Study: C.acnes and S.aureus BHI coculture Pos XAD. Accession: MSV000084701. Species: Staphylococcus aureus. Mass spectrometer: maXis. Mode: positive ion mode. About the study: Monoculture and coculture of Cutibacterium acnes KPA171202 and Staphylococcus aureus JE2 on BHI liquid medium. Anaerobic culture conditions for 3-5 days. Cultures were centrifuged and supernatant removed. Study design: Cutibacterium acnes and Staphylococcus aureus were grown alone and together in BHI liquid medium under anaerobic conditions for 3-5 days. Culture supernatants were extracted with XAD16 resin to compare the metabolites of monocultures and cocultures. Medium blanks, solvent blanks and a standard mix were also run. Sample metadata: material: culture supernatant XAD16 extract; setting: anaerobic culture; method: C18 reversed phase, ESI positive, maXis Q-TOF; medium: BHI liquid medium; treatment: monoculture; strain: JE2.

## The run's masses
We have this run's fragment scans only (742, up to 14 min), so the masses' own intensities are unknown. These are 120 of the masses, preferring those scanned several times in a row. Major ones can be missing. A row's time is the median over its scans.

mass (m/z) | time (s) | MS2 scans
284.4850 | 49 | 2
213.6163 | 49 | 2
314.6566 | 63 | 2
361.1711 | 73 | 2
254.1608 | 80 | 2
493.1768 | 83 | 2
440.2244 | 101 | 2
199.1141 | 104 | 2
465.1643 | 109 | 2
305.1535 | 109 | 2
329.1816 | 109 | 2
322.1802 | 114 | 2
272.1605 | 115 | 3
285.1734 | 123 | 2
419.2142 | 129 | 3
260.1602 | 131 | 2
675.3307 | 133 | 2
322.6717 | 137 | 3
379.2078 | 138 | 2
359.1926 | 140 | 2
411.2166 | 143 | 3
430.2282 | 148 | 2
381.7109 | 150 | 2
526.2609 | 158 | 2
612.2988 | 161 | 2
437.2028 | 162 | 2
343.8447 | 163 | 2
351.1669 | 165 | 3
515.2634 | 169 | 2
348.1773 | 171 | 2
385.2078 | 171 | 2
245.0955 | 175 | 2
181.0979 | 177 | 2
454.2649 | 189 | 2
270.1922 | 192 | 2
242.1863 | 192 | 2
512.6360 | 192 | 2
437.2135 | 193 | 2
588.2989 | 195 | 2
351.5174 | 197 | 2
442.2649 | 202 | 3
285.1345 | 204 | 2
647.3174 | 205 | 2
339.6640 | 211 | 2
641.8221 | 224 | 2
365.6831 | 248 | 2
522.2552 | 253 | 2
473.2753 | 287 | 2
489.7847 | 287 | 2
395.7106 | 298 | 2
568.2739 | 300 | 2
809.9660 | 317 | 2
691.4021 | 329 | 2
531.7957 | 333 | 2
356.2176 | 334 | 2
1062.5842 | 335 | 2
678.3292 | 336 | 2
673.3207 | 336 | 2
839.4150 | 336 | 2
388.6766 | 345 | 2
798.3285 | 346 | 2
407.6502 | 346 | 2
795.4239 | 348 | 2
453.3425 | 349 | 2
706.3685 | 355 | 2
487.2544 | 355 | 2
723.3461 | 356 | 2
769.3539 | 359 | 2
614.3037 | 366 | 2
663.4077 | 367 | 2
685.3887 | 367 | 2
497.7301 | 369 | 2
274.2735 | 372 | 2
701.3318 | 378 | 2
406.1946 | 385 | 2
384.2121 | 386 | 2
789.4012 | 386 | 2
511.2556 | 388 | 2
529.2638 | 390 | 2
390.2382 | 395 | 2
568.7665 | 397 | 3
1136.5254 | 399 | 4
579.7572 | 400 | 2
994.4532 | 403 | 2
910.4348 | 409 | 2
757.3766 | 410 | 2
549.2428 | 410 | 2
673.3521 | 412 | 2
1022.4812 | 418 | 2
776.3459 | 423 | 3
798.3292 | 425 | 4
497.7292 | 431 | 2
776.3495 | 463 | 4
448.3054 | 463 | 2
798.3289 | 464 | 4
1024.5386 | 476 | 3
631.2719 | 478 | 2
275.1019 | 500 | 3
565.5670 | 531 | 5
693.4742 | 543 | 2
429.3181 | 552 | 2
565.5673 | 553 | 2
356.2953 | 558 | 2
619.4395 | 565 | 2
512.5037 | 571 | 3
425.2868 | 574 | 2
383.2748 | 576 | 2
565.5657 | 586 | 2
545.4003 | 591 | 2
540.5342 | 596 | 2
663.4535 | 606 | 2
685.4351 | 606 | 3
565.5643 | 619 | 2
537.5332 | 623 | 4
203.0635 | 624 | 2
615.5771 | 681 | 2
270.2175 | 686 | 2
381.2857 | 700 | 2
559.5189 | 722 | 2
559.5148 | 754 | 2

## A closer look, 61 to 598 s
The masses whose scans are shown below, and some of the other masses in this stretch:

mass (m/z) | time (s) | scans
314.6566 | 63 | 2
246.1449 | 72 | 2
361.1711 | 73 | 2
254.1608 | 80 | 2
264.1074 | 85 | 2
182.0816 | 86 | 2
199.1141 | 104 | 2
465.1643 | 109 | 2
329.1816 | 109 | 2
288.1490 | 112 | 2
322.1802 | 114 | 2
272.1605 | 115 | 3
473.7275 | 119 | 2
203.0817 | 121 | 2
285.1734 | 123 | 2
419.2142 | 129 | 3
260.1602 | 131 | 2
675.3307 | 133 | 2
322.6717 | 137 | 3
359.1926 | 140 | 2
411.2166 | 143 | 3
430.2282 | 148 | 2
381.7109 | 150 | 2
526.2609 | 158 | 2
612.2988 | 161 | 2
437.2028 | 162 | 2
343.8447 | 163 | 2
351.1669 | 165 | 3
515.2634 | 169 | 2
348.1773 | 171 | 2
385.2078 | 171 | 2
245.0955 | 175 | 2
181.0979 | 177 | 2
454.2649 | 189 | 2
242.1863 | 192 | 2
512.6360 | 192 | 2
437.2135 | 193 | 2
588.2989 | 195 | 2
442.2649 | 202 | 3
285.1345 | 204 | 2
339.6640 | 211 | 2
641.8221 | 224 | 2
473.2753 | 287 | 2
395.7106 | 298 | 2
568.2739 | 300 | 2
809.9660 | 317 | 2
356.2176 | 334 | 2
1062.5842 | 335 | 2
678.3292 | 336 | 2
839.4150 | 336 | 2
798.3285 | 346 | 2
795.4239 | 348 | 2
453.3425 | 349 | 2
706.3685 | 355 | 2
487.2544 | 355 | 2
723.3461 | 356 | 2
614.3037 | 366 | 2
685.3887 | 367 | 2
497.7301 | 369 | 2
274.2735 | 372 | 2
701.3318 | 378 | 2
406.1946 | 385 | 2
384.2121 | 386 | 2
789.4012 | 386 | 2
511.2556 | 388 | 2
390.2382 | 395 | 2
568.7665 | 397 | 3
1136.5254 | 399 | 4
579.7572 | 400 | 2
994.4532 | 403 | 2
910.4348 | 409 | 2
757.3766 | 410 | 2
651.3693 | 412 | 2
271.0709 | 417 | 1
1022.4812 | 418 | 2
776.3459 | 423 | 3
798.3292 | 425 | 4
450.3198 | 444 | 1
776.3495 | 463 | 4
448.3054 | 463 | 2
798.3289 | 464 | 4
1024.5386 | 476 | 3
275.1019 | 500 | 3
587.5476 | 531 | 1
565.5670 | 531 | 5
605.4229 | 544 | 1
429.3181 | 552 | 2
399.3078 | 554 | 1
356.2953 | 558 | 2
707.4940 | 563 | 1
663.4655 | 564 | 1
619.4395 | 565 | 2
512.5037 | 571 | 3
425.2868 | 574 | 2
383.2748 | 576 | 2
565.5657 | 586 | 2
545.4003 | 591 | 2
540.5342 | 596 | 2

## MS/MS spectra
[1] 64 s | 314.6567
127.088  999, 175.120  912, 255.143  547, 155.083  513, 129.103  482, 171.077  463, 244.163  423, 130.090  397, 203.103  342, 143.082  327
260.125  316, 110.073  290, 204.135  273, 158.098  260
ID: No annotation.

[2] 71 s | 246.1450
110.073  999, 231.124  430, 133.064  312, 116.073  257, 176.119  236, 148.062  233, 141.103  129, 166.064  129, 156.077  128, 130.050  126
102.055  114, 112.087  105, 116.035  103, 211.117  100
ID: Ion C10H20N3O4+, likely [M+H]+ of C10H19N3O4; structure open.
Peaks: m/z 156.077 C6H10N3O2+; m/z 148.062 C8H8N2O+•; m/z 133.064 C9H9O+; m/z 130.050 C5H8NO3+; m/z 116.035 C4H6NO3+; m/z 112.087 C5H10N3+; m/z 102.055 C4H8NO2+

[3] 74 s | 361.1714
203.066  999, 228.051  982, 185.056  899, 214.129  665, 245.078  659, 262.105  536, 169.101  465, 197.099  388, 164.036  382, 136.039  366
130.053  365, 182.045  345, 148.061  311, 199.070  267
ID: Tentatively Val-Asn-Glu, CC(C)C(N)C(=O)NC(CC(N)=O)C(=O)NC(CCC(=O)O)C(=O)O or a related isomer (C14H24N4O7, [M+H]+).
Peaks: m/z 245.078 C12H11N3O3+•; m/z 228.051 C9H10NO6+; m/z 203.066 C7H11N2O5+; m/z 199.070 C8H11N2O4+; m/z 136.039 C7H6NO2+; m/z 130.053 C8H6N2+•

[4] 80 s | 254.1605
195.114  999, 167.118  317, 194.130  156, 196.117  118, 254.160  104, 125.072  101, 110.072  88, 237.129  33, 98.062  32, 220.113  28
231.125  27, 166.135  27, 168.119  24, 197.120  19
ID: Ion formula C11H20N5O2+; adduct and structure open. This scan alone may not settle the call.

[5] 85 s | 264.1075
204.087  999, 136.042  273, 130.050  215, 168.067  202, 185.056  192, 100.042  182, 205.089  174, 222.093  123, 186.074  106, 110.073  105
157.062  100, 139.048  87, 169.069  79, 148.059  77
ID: Ion formula C10H18NO7+; adduct and structure open. This scan alone may not settle the call.

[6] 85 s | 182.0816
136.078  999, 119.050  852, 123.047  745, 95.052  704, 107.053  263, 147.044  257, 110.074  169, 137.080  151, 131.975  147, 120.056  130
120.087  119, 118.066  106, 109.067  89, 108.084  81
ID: Losses from the precursor: H2O + NH3 to 147.044, CH2O2 + H2O to 118.066. By mass alone: 118.066 C8H8N+.

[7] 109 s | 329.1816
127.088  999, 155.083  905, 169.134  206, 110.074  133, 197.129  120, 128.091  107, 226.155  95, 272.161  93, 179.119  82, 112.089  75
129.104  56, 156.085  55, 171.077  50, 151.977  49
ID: Ion formula C14H25N4O5+; adduct and structure open. Another ion of the same compound would help confirm this.

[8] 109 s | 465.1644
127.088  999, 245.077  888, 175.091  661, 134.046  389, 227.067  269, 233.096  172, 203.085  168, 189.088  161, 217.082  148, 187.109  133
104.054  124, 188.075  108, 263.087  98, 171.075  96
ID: Ion C17H29N4O9S+, likely [M+H]+ of C17H28N4O9S; structure open.

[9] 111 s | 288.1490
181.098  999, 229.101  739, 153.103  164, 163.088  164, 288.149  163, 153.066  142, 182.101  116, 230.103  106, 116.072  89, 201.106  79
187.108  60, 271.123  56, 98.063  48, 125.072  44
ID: Ion C11H22N5O2S+, likely [M+H]+ of C11H21N5O2S; structure open.
Peaks: m/z 288.149 C11H22N5O2S+ precursor; m/z 271.123 C11H19N4O2S+; m/z 229.101 C10H17N2O2S+; m/z 181.098 C9H13N2O2+
Possible structures for C11H21N5O2S [M+H]+ (probability): 20% CSCCC1NC(=O)C(CCCNC(=N)N)NC1=O (in silico); 80% other

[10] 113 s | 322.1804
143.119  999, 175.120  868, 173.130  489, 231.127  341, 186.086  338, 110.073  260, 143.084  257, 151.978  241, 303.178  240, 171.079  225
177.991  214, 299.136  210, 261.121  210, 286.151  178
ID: By mass alone: 143.084 C11H11+.

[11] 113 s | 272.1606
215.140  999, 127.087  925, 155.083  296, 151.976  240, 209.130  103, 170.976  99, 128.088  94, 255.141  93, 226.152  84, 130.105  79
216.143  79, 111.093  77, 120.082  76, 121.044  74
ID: Ion formula C12H22N3O4+; adduct and structure open. This scan alone may not settle the call.

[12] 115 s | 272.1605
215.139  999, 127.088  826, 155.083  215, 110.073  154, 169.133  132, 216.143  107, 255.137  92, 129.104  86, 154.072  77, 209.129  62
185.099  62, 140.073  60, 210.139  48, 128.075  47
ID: Ion C12H22N3O4+, likely [M+H]+ of C12H21N3O4; structure open. This scan alone may not settle the call.
Peaks: m/z 215.139 C10H19N2O3+; m/z 169.133 C9H17N2O+
Possible structures for C12H21N3O4 [M+H]+ (probability): 17% Gly-Pro-Val, CC(C)C(NC(=O)C1CCCN1C(=O)CN)C(=O)O; 83% other

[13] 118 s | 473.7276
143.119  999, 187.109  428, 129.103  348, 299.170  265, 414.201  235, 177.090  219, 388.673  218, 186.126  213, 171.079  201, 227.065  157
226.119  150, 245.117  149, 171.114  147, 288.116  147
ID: Unassigned.

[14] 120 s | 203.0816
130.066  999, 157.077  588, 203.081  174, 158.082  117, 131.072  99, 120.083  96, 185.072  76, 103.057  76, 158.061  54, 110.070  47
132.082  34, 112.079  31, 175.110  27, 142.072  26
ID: Tentative composition C11H11N2O2+. Another ion of the same compound would help confirm this.

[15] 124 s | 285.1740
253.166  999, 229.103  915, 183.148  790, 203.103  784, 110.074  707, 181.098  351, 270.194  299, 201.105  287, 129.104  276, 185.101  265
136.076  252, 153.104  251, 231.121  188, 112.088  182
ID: By mass alone: 136.076 C8H10NO+. Often a marker: 136.076 (tyrosine immonium); isomers are possible.

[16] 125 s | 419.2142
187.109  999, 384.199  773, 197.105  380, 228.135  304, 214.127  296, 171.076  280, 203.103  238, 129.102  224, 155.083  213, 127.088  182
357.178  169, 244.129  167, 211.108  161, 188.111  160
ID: By mass alone: 129.102 C6H13N2O+.

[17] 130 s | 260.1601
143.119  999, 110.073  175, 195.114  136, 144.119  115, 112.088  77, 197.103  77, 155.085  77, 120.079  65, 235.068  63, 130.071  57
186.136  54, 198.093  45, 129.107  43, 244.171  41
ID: Tentative composition C11H22N3O4+. This scan alone may not settle the call.

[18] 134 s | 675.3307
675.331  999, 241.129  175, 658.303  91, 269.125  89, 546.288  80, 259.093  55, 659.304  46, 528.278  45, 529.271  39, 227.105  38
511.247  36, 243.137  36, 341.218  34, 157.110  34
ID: Ion C27H47N8O12+, likely [M+H]+ of C27H46N8O12; structure open.
Peaks: m/z 675.331 C27H47N8O12+ precursor; m/z 658.303 C27H44N7O12+; m/z 529.271 C21H37N8O8+; m/z 269.125 C12H13N8+; m/z 259.093 C11H11N6O2+; m/z 243.137 C16H19O2+; m/z 241.129 C10H17N4O3+; m/z 227.105 C15H15O2+
Possible structures for C27H46N8O12 [M+H]+ (probability): 16% CC(C)CC(NC(=O)C(CCC(=O)O)NC(=O)C(N)CCCN=C(N)N)C(=O)NC(CCC(=O)O)C(=O)NC(CCC(=O)O)C(=O)O; 5% CCC(C)C(NC(=O)C(CCC(=O)O)NC(=O)C(N)CCCNC(=N)N)C(=O)NC(CCC(=O)O)C(=O)NC(CCC(=O)O)C(=O)O (in silico); 79% other

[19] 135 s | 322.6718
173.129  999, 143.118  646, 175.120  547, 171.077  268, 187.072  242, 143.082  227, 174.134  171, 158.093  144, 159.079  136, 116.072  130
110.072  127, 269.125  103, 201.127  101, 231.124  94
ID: Unassigned.

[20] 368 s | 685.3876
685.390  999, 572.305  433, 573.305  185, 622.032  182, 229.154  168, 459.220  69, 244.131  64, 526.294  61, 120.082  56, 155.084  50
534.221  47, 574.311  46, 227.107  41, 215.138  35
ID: Ion C33H54N6NaO8+, likely [M+Na]+ of C33H54N6O8; structure open. Class: Polypeptides. Another ion of the same compound would help confirm this.
Peaks: m/z 685.390 C33H54N6NaO8+ precursor; m/z 227.107 C15H15O2+; m/z 215.138 C10H19N2O3+; m/z 155.084 C12H11+

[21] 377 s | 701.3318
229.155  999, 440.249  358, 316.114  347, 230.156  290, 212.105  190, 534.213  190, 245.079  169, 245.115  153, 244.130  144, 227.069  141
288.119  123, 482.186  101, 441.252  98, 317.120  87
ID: C32H54N4O9PS+ fits the precursor's mass; [M+H]+ of C32H53N4O9PS. Structure not assigned.
Peaks: m/z 244.130 C8H23NO5P+; m/z 229.155 C11H21N2O3+

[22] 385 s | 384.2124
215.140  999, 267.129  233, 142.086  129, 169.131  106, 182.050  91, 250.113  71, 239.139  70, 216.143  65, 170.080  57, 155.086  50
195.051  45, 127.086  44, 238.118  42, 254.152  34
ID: Ion C18H30N3O6+, likely [M+H]+ of C18H29N3O6; structure open.
Peaks: m/z 239.139 C12H19N2O3+; m/z 238.118 C11H16N3O3+; m/z 215.140 C13H17N3+•; m/z 170.080 C8H12NO3+; m/z 155.086 C12H11+; m/z 142.086 C7H12NO2+; m/z 127.086 C6H11N2O+

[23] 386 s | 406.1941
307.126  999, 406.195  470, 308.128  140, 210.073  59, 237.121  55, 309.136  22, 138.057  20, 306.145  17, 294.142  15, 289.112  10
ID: Comes out with scan 22, and together they fit one molecule, C18H29N3O6, as [M+H]+ there and [M+Na]+ here. That would make the ion C18H29N3NaO6+.
Peaks: m/z 406.195 C18H29N3NaO6+ precursor; m/z 307.126 C13H20N2NaO5+; m/z 210.073 C8H13NNaO4+

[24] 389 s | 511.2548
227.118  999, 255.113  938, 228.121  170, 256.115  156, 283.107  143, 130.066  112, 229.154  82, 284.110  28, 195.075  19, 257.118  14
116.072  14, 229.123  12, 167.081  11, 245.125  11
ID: Ion C27H35N4O6+, likely [M+H]+ of C27H34N4O6; structure open.
Peaks: m/z 283.107 C16H15N2O3+; m/z 255.113 C15H15N2O2+; m/z 229.154 C11H21N2O3+; m/z 227.118 C14H15N2O+

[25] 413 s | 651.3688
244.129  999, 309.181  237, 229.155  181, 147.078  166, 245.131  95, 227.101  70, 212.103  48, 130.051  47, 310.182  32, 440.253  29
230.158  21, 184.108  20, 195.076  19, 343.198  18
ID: Ion formula C31H51N6O9+; adduct and structure open.
Peaks: m/z 244.129 C10H18N3O4+; m/z 229.155 C11H21N2O3+; m/z 227.101 C10H15N2O4+

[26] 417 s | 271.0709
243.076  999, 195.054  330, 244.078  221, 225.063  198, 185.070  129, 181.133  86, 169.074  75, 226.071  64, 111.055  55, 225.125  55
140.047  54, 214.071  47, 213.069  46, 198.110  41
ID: Ion C14H11N2O4+, likely [M+H]+ of C14H10N2O4; structure open. Class: Harmala alkaloids.
Peaks: m/z 243.076 C13H11N2O3+; m/z 195.054 C12H7N2O+; m/z 185.070 C11H9N2O+
Possible structures for C14H10N2O4 [M+H]+ (probability): 9% O=C(O)c1cc2c([nH]c3ccccc32)c(C(=O)CO)n1 (in silico); 6% COC(=O)c1cc2c([nH]c3ccccc32)c(C(=O)O)n1; 3% 1-methoxycarbonyl-9H-pyrido[3,4-b]indole-3-carboxylic acid, COC(=O)c1nc(C(=O)O)cc2c1[nH]c1ccccc12; 82% other

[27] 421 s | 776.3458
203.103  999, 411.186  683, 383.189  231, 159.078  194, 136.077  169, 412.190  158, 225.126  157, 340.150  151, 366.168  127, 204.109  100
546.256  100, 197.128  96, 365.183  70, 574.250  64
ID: Ion C35H50N7O13+, likely [M+H]+ of C35H49N7O13; structure open. Class: Polypeptides.
Peaks: m/z 225.126 C16H17O+; m/z 197.128 C10H17N2O2+; m/z 159.078 C9H9N3+•
Possible structures for C35H49N7O13 [M+H]+ (probability): 10% CC(C)CC(NC(=O)C1CCC(=O)N1)C(=O)NC(CC(=O)O)C(=O)NC(C)C(=O)NC(Cc1ccc(O)cc1)C(=O)N1CCCC1C(=O)NC(CO)C(=O)O (in silico); 90% other

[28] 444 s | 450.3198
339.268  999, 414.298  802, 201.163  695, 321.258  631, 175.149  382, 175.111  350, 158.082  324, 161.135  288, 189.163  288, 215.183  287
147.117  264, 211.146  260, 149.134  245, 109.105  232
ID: Formula C26H43NO5, ion [M+H]+. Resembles Glycoursodeoxycholic acid (CC(CCC(=O)NCC(=O)O)C1CCC2C3C(O)CC4CC(O)CCC4(C)C3CCC12C) but not peak for peak; possibly an isomer. Ambiguous: glycodeoxycholic acid (CC(CCC(=O)NCC(=O)O)C1CCC2C3CCC4CC(O)CCC4(C)C3CC(O)C12C) fits too. Belongs to Lipids and lipid-like molecules > Steroids and steroid derivatives.
Peaks: m/z 414.298 C26H40NO3+; m/z 339.268 C24H35O+; m/z 321.258 C24H33+; m/z 211.146 C16H19+; m/z 201.163 C15H21+; m/z 189.163 C14H21+; m/z 147.117 C11H15+

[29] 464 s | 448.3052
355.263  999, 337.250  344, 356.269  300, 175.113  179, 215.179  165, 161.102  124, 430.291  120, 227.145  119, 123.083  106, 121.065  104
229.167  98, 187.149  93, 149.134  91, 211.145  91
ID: Ion formula C26H42NO5+; adduct and structure open. Class: Steroids and steroid derivatives.
Peaks: m/z 430.291 C26H40NO4+; m/z 355.263 C24H35O2+; m/z 337.250 C24H33O+; m/z 215.179 C16H23+; m/z 121.065 C8H9O+

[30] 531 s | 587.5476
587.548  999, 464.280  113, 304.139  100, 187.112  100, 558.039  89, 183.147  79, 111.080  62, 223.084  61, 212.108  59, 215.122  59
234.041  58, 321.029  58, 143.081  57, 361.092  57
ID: Tentative composition C36H72N2NaO2+. Another ion of the same compound would help confirm this.

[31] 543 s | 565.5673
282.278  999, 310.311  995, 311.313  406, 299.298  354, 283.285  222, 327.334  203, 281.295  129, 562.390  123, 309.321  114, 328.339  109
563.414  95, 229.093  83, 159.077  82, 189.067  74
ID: [M+H]+ of C36H72N2O2; probably N-[2-(hexadecanoylamino)ethyl]octadecanamide, CCCCCCCCCCCCCCCCCC(=O)NCCNC(=O)CCCCCCCCCCCCCCC or a near isomer. Class: Fatty Acyls. This scan alone may not settle the call.
Peaks: m/z 327.334 C20H43N2O+; m/z 310.311 C20H40NO+; m/z 282.278 C18H36NO+; m/z 281.295 C18H37N2+

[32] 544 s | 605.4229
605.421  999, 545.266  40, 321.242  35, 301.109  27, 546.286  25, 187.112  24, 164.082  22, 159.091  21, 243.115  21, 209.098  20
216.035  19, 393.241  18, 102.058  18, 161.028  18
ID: Tentative composition C30H62NaO10+. Another ion of the same compound would help confirm this.

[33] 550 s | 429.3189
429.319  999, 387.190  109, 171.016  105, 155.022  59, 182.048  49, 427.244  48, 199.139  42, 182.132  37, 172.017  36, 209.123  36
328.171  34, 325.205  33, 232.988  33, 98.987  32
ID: Tentative composition C22H46NaO6+. Another ion of the same compound would help confirm this.

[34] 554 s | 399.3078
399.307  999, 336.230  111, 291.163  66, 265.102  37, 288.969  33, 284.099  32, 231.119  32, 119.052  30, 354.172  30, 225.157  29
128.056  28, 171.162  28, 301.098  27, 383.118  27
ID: Tentative composition C21H44NaO5+. Another ion of the same compound would help confirm this.

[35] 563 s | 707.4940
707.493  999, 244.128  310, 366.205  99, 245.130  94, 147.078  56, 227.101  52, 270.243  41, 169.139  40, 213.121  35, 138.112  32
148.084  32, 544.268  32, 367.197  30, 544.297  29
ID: Tentative composition C35H72NaO12+. Another ion of the same compound would help confirm this.

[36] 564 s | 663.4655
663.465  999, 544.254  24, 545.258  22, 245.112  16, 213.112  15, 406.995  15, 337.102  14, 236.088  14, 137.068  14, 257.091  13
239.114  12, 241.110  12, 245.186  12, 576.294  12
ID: Tentative composition C33H68NaO11+. Another ion of the same compound would help confirm this.

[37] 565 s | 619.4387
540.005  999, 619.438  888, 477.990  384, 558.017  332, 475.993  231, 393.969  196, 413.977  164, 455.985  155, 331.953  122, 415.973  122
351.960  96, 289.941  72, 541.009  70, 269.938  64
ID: Tentative composition C31H64NaO10+. Another ion of the same compound would help confirm this. Some main peaks are unassigned, so the spectrum may be mixed.

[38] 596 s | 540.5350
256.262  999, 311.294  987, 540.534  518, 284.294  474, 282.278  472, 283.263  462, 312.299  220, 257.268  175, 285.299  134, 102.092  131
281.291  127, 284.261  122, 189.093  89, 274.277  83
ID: Ion formula C34H70NO3+; adduct and structure open.
Peaks: m/z 540.534 C34H70NO3+ precursor; m/z 311.294 C20H39O2+; m/z 284.294 C18H38NO+; m/z 283.263 C18H35O2+; m/z 282.278 C18H36NO+; m/z 256.262 C16H34NO+; m/z 102.092 C5H12NO+

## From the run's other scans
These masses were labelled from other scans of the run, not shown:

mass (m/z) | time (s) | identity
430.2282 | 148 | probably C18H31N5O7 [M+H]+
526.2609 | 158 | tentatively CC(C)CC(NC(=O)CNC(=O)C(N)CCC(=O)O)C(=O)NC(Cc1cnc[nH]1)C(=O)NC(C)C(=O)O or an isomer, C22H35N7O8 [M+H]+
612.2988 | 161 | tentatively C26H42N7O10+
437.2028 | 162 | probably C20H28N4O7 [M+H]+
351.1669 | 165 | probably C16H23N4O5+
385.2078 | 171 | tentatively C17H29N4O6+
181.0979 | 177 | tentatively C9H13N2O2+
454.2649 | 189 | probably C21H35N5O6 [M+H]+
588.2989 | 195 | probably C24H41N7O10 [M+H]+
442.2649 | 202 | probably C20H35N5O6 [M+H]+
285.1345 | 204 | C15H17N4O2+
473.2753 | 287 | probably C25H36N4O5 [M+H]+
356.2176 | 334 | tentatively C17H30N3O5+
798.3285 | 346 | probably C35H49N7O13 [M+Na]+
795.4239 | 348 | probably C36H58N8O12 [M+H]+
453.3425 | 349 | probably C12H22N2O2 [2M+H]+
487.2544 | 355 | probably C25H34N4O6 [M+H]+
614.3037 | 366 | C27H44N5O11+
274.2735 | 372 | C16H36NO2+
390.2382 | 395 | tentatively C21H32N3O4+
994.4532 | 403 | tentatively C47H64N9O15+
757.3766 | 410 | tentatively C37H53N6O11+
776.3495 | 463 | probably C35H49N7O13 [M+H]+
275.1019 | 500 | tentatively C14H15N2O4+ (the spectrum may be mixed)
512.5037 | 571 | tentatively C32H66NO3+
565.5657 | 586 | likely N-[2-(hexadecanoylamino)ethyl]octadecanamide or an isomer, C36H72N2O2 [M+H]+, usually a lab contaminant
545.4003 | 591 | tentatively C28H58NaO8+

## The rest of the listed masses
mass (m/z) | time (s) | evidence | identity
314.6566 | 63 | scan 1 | no label
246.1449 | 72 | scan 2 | probably C10H19N3O4 [M+H]+
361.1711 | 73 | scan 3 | tentatively Val-Asn-Glu or an isomer, C14H24N4O7 [M+H]+
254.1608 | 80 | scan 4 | probably C11H20N5O2+
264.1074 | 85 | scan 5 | probably C10H18NO7+
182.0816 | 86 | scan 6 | no label
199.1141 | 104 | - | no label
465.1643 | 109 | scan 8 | probably C17H28N4O9S [M+H]+
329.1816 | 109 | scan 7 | probably C14H25N4O5+
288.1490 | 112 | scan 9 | probably C11H21N5O2S [M+H]+
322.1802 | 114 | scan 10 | no label
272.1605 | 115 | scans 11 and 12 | probably C12H21N3O4 [M+H]+
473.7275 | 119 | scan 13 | no label
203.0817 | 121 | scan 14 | tentatively C11H11N2O2+
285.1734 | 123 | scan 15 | no label
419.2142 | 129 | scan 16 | no label
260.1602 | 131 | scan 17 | tentatively C11H22N3O4+
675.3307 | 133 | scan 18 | probably C27H46N8O12 [M+H]+
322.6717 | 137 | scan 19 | no label
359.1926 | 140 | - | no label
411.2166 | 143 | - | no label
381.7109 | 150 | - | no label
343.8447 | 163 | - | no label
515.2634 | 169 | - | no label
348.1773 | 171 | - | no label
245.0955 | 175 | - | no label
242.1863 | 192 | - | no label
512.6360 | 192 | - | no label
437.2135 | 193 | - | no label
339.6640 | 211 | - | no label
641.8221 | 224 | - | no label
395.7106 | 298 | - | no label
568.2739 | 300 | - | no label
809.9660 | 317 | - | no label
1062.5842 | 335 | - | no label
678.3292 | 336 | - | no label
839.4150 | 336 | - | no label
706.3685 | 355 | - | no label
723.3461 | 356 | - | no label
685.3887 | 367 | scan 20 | probably C33H54N6O8 [M+Na]+
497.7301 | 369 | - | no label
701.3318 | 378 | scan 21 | probably C32H53N4O9PS [M+H]+
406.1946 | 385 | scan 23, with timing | probably [M+Na]+ of the molecule that gives 384.2121 (C18H29N3O6)
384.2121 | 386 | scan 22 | probably C18H29N3O6 [M+H]+
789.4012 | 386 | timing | probably [2M+Na]+ of the molecule that gives 384.2121 (C18H29N3O6)
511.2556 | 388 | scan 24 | probably C27H34N4O6 [M+H]+
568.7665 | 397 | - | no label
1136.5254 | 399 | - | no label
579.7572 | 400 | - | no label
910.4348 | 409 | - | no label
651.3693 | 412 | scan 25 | C31H51N6O9+
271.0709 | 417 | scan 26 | probably C14H10N2O4 [M+H]+
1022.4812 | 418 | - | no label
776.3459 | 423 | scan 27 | probably C35H49N7O13 [M+H]+
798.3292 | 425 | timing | probably [M+Na]+ of the molecule that gives 776.3459 (C35H49N7O13)
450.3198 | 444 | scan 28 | tentatively Glycoursodeoxycholic acid or an isomer, C26H43NO5 [M+H]+
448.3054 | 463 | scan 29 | C26H42NO5+
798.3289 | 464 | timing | probably [M+Na]+ of the molecule that gives 776.3495 (C35H49N7O13)
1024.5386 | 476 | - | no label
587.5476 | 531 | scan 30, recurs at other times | tentatively C36H72N2NaO2+ (perhaps background, or a peak's tail)
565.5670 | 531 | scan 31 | likely N-[2-(hexadecanoylamino)ethyl]octadecanamide or an isomer, C36H72N2O2 [M+H]+, usually a lab contaminant
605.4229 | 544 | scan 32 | tentatively C30H62NaO10+
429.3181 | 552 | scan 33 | tentatively C22H46NaO6+
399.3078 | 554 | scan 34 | tentatively C21H44NaO5+
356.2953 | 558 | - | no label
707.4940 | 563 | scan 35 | tentatively C35H72NaO12+
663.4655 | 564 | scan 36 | tentatively C33H68NaO11+
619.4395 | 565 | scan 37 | tentatively C31H64NaO10+ (the spectrum may be mixed)
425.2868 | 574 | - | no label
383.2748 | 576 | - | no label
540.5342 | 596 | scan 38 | C34H70NO3+

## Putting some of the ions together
- At 386 s, 3 masses probably come from one molecule, C18H29N3O6: 384.2121 [M+H]+, 406.1946 [M+Na]+ and 789.4012 [2M+Na]+.
- At 423 s, 2 masses probably come from one molecule, C35H49N7O13: 776.3459 [M+H]+ and 798.3292 [M+Na]+.
- At 463 s, 2 masses probably come from one molecule, C35H49N7O13: 776.3495 [M+H]+ and 798.3289 [M+Na]+.